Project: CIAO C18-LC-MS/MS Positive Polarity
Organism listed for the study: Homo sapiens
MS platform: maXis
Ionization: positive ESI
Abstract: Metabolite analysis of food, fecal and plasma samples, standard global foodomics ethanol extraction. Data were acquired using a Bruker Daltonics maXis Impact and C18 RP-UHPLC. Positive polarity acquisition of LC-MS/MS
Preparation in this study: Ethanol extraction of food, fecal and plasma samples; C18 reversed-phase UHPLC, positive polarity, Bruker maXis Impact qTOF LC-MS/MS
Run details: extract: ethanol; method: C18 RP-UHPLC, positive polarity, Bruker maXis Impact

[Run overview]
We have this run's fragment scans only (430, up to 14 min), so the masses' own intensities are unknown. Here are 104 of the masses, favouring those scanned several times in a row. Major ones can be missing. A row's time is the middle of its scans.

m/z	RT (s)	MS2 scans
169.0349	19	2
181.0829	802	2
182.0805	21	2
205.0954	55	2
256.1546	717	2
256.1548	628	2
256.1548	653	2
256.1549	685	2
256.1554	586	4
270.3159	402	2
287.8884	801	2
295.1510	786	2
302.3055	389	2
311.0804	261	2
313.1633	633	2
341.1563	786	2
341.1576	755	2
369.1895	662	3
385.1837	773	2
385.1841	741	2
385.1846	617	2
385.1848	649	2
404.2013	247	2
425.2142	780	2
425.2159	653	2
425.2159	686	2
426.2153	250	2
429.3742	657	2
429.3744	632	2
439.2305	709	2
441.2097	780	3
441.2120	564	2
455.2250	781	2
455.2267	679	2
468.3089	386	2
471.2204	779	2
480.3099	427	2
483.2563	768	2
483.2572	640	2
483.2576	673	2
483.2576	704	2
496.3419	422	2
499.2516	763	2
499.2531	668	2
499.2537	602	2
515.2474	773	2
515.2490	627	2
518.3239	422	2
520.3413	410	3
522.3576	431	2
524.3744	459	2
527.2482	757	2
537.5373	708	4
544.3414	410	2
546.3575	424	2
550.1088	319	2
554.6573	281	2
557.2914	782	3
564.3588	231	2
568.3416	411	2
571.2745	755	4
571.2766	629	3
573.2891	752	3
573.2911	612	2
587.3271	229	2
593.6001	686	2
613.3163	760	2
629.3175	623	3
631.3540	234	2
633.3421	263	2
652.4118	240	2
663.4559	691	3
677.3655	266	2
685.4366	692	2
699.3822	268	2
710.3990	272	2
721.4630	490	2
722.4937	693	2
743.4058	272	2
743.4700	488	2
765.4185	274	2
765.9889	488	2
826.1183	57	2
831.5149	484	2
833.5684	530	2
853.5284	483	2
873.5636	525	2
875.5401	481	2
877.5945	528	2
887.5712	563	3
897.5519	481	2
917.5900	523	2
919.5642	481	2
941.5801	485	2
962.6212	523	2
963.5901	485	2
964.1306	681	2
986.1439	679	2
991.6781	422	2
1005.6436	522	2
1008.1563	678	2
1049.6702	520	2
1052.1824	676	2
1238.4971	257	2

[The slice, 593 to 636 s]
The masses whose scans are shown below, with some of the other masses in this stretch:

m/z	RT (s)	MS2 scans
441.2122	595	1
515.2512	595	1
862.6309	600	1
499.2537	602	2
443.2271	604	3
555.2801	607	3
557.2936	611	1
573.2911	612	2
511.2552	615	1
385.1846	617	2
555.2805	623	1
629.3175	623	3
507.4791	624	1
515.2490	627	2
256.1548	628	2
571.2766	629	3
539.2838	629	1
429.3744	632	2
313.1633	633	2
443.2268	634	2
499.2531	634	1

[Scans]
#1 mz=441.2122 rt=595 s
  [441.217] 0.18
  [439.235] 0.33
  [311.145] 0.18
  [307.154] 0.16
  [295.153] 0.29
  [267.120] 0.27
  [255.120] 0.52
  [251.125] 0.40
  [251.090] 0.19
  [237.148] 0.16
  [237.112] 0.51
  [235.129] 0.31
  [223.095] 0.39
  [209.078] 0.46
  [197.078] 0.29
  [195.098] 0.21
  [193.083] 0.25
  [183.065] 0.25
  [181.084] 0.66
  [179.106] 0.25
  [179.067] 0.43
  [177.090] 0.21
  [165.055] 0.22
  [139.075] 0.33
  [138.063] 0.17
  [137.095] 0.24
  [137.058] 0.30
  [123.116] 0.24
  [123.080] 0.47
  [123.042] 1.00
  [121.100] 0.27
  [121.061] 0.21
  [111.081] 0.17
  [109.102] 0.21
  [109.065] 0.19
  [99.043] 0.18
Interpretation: Best ion formula, uncertain: C20H34NaO9+. A better scan would help confirm this.
Assigned peaks: 251.090 C11H16NaO5+; 193.083 C9H14NaO3+; 183.065 C9H11O4+; 179.106 C11H15O2+; 179.067 C8H12NaO3+; 165.055 C9H9O3+; 139.075 C8H11O2+; 137.095 C9H13O+; 123.116 C9H15+; 121.061 C6H10NaO+; 111.081 C7H11O+; 109.102 C8H13+; 109.065 C7H9O+

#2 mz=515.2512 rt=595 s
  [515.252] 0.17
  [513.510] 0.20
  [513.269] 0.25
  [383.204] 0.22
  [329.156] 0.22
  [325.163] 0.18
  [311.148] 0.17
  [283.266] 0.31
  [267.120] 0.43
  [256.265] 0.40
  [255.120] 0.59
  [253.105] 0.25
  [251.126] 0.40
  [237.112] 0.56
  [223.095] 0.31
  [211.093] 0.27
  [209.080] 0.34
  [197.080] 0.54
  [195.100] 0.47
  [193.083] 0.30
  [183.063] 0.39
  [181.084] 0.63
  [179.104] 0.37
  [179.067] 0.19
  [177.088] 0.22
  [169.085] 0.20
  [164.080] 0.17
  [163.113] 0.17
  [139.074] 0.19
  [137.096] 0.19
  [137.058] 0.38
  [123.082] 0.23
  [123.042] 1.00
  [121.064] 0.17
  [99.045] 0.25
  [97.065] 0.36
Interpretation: Neutral losses: C5H8O4 to 383.204.

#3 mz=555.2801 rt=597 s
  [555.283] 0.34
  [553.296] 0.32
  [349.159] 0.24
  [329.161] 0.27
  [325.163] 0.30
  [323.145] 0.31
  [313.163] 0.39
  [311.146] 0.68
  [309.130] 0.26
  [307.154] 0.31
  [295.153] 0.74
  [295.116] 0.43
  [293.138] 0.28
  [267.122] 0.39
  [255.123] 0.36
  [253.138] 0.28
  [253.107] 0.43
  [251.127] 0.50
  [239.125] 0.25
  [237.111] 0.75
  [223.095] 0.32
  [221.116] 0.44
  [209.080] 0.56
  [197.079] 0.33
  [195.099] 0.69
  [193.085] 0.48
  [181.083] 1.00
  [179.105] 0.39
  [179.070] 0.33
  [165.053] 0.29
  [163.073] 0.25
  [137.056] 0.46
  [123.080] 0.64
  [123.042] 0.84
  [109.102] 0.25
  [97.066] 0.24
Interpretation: Ranked ion formulas (unconfirmed): C28H43O11+, score 0.30; C26H44NaO11+, score 0.09. Low-mass fragments fit 109.102 C8H13+.

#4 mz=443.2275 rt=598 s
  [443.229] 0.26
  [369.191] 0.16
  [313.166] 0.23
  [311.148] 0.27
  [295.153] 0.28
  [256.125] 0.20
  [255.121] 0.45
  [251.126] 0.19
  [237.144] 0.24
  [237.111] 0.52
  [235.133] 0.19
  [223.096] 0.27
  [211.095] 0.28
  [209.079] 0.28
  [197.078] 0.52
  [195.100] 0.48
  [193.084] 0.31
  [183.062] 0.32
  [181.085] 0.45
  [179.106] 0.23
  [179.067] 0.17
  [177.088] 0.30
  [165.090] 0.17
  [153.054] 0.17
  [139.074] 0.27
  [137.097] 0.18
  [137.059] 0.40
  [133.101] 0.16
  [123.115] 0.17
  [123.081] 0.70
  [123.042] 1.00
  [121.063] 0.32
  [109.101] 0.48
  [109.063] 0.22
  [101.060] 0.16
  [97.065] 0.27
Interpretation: Likely formula C20H36O9 ([M+Na]+, ion C20H36NaO9+).
Assigned peaks: 313.166 C16H25O6+; 311.148 C14H24NaO6+; 295.153 C14H24NaO5+; 251.126 C12H20NaO4+; 237.144 C12H22NaO3+; 235.133 C14H19O3+; 183.062 C7H12NaO4+; 179.106 C11H15O2+; 179.067 C8H12NaO3+; 177.088 C9H14NaO2+; 165.090 C10H13O2+; 153.054 C8H9O3+; 137.097 C9H13O+; 133.101 C10H13+; 109.101 C8H13+; 101.060 C5H9O2+; 97.065 C6H9O+

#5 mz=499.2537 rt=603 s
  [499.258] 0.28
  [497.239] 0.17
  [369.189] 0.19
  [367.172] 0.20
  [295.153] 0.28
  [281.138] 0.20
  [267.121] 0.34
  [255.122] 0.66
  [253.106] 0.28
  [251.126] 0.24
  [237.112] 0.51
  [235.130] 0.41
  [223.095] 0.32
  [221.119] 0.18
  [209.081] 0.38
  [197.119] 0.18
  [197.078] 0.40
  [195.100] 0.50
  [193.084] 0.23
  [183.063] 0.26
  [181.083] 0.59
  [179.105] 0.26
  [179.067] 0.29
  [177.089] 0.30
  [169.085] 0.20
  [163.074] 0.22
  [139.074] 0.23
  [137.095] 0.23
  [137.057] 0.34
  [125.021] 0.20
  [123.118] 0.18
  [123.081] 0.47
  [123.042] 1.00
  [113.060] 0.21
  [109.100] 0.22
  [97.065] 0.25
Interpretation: Ranked ion formulas (unconfirmed): C23H40NaO10+, score 0.09. Low-mass fragments fit 123.118 C9H15+.

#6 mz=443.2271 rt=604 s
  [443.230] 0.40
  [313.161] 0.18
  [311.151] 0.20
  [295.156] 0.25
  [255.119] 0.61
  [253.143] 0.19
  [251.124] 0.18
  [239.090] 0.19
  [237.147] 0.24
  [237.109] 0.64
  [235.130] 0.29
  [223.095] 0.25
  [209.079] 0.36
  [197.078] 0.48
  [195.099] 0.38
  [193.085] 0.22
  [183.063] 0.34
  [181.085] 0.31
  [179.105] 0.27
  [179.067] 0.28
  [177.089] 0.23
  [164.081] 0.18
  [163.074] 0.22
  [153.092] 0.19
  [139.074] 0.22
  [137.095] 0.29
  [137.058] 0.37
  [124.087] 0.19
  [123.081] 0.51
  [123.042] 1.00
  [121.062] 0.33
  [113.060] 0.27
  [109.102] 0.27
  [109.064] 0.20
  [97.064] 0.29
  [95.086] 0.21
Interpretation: Best ion formula, uncertain: C20H36NaO9+. A better scan would help confirm this.
Assigned peaks: 251.124 C12H20NaO4+; 179.067 C8H12NaO3+; 153.092 C9H13O2+; 137.095 C9H13O+; 121.062 C6H10NaO+; 113.060 C6H9O2+; 109.102 C8H13+; 97.064 C6H9O+; 95.086 C7H11+

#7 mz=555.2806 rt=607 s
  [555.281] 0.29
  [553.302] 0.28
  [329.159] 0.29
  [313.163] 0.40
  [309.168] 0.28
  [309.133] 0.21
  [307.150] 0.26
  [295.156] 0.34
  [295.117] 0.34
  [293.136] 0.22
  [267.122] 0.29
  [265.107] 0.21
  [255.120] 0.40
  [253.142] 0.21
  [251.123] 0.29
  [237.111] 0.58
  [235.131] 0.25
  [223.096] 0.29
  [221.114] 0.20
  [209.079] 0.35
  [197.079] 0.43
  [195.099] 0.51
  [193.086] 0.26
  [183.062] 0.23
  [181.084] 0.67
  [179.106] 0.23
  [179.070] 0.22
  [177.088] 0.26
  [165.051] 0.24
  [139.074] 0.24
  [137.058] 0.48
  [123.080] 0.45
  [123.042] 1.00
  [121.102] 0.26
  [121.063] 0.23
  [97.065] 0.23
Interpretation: Ranked ion formulas (unconfirmed): C28H43O11+, score 0.29. Low-mass fragments fit 121.102 C9H13+.

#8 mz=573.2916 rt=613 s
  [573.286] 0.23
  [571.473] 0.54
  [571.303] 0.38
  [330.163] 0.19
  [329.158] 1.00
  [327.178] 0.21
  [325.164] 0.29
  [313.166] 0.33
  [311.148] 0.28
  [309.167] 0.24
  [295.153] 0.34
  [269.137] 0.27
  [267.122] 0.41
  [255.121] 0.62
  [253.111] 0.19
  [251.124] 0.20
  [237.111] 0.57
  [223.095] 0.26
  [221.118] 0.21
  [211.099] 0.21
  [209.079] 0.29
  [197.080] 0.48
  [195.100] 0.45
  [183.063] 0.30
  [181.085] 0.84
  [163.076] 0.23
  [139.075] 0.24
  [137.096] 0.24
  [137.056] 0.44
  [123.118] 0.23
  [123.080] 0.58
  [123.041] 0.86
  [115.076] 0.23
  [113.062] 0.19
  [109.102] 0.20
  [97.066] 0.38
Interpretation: Low-mass fragments fit 123.118 C9H15+, 109.102 C8H13+.

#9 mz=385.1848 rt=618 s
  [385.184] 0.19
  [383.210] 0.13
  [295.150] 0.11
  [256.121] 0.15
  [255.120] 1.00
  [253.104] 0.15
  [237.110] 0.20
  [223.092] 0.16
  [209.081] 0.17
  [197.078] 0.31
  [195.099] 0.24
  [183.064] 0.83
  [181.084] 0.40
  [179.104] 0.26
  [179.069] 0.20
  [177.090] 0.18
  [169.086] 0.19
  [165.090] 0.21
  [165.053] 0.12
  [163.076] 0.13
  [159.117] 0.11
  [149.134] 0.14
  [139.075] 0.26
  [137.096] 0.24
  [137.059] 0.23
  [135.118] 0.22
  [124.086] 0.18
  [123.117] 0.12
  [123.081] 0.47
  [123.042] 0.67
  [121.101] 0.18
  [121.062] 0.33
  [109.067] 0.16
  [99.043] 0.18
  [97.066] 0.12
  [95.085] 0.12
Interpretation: Best ion formula, uncertain: C17H30NaO8+. A better scan would help confirm this.
Assigned peaks: 385.184 C17H30NaO8+ precursor; 253.104 C11H18NaO5+; 223.092 C10H16NaO4+; 169.086 C9H13O3+; 165.090 C10H13O2+; 163.076 C10H11O2+; 159.117 C12H15+; 149.134 C11H17+; 139.075 C8H11O2+; 137.096 C9H13O+; 135.118 C10H15+; 123.117 C9H15+; 121.101 C9H13+; 121.062 C6H10NaO+; 99.043 C5H7O2+; 95.085 C7H11+

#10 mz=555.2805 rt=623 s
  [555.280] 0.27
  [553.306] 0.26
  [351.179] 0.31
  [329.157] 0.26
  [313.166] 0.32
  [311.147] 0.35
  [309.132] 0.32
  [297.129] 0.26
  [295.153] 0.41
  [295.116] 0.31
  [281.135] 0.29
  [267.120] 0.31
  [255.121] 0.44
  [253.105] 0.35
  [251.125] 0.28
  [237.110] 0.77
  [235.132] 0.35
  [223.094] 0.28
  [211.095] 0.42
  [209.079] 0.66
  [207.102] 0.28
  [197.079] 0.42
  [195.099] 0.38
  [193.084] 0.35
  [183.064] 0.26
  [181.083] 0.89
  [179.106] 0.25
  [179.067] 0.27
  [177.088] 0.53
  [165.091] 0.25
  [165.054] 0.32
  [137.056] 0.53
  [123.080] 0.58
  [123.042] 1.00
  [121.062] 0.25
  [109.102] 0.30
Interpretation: Low-mass fragments fit 109.102 C8H13+.

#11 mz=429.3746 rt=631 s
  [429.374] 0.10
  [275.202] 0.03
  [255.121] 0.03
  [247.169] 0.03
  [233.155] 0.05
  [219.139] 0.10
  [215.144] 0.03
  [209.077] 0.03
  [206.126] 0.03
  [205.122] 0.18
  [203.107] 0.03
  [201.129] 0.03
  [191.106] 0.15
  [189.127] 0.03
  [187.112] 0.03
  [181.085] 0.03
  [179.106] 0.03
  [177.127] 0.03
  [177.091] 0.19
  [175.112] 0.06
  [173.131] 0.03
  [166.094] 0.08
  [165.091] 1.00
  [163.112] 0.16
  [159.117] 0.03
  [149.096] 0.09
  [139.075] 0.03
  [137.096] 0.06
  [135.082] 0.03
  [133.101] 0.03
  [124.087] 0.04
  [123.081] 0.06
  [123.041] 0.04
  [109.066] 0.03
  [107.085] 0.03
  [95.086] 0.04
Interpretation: The ion is C29H49O2+. A better scan would help confirm this.
Assigned peaks: 429.374 C29H49O2+ precursor; 233.155 C15H21O2+; 219.139 C14H19O2+; 205.122 C13H17O2+; 191.106 C12H15O2+; 177.091 C11H13O2+; 175.112 C12H15O+; 165.091 C10H13O2+; 163.112 C11H15O+; 149.096 C10H13O+; 137.096 C9H13O+

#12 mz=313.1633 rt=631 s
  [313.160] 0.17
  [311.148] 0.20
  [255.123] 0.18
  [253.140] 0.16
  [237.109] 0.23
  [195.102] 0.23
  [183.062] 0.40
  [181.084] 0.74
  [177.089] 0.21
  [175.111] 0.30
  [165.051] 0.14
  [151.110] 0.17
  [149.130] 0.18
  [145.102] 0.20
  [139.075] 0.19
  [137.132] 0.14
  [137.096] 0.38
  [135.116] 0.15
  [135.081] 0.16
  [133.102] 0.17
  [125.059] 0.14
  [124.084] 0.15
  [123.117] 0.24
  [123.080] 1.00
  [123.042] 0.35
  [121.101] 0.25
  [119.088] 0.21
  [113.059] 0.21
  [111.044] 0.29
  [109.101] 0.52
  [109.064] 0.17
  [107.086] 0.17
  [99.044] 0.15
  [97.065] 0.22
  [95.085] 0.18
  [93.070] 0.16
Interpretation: Best ion formula, uncertain: C14H26NaO6+. Another ion of the same compound would help confirm this.
Assigned peaks: 313.160 C14H26NaO6+ precursor; 253.140 C12H22NaO4+; 183.062 C7H12NaO4+; 165.051 C7H10NaO3+; 145.102 C11H13+; 139.075 C8H11O2+; 137.132 C10H17+; 137.096 C9H13O+; 135.116 C10H15+; 135.081 C9H11O+; 133.102 C10H13+; 125.059 C7H9O2+; 123.117 C9H15+; 121.101 C9H13+; 113.059 C6H9O2+; 111.044 C6H7O2+; 109.101 C8H13+; 109.064 C7H9O+; 107.086 C8H11+; 99.044 C5H7O2+; 97.065 C6H9O+; 95.085 C7H11+; 93.070 C7H9+

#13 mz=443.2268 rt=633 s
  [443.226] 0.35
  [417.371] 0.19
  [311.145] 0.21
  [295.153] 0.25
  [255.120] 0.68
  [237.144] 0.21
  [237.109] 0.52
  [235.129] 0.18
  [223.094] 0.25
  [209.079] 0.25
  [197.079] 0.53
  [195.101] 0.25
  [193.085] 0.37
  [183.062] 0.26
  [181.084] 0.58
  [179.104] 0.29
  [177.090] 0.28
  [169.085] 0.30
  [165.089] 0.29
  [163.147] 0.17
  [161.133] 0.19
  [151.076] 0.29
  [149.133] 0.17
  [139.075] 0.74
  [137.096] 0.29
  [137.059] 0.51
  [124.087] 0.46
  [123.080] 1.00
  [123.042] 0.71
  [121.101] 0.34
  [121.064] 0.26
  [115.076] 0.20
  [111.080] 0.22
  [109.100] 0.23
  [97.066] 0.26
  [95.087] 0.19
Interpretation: Best ion formula, uncertain: C20H36NaO9+. A better scan would help confirm this.
Assigned peaks: 443.226 C20H36NaO9+ precursor; 311.145 C14H24NaO6+; 295.153 C14H24NaO5+; 237.144 C12H22NaO3+; 235.129 C12H20NaO3+; 169.085 C9H13O3+; 163.147 C12H19+; 161.133 C12H17+; 151.076 C9H11O2+; 149.133 C11H17+; 139.075 C8H11O2+; 137.096 C9H13O+; 121.101 C9H13+; 115.076 C6H11O2+; 111.080 C7H11O+; 97.066 C6H9O+; 95.087 C7H11+

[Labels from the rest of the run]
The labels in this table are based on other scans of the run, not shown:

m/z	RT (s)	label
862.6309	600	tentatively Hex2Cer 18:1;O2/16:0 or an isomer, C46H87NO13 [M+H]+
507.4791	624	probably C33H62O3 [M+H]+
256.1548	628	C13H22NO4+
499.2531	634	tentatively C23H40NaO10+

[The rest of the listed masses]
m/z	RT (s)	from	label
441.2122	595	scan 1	tentatively C20H34NaO9+
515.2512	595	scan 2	unlabelled
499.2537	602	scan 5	unlabelled
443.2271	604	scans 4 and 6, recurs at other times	probably C20H36O9 [M+Na]+ (perhaps background, or a peak's tail)
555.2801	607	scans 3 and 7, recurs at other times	unlabelled (perhaps background, or a peak's tail)
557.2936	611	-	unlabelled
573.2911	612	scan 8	unlabelled
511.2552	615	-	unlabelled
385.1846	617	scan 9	tentatively C17H30NaO8+
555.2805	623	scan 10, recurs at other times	unlabelled (perhaps background, or a peak's tail)
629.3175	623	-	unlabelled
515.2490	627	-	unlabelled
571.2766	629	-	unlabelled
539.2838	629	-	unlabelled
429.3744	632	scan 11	probably C29H49O2+
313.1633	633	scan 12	tentatively C14H26NaO6+
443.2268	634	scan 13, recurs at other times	tentatively C20H36NaO9+ (perhaps background, or a peak's tail)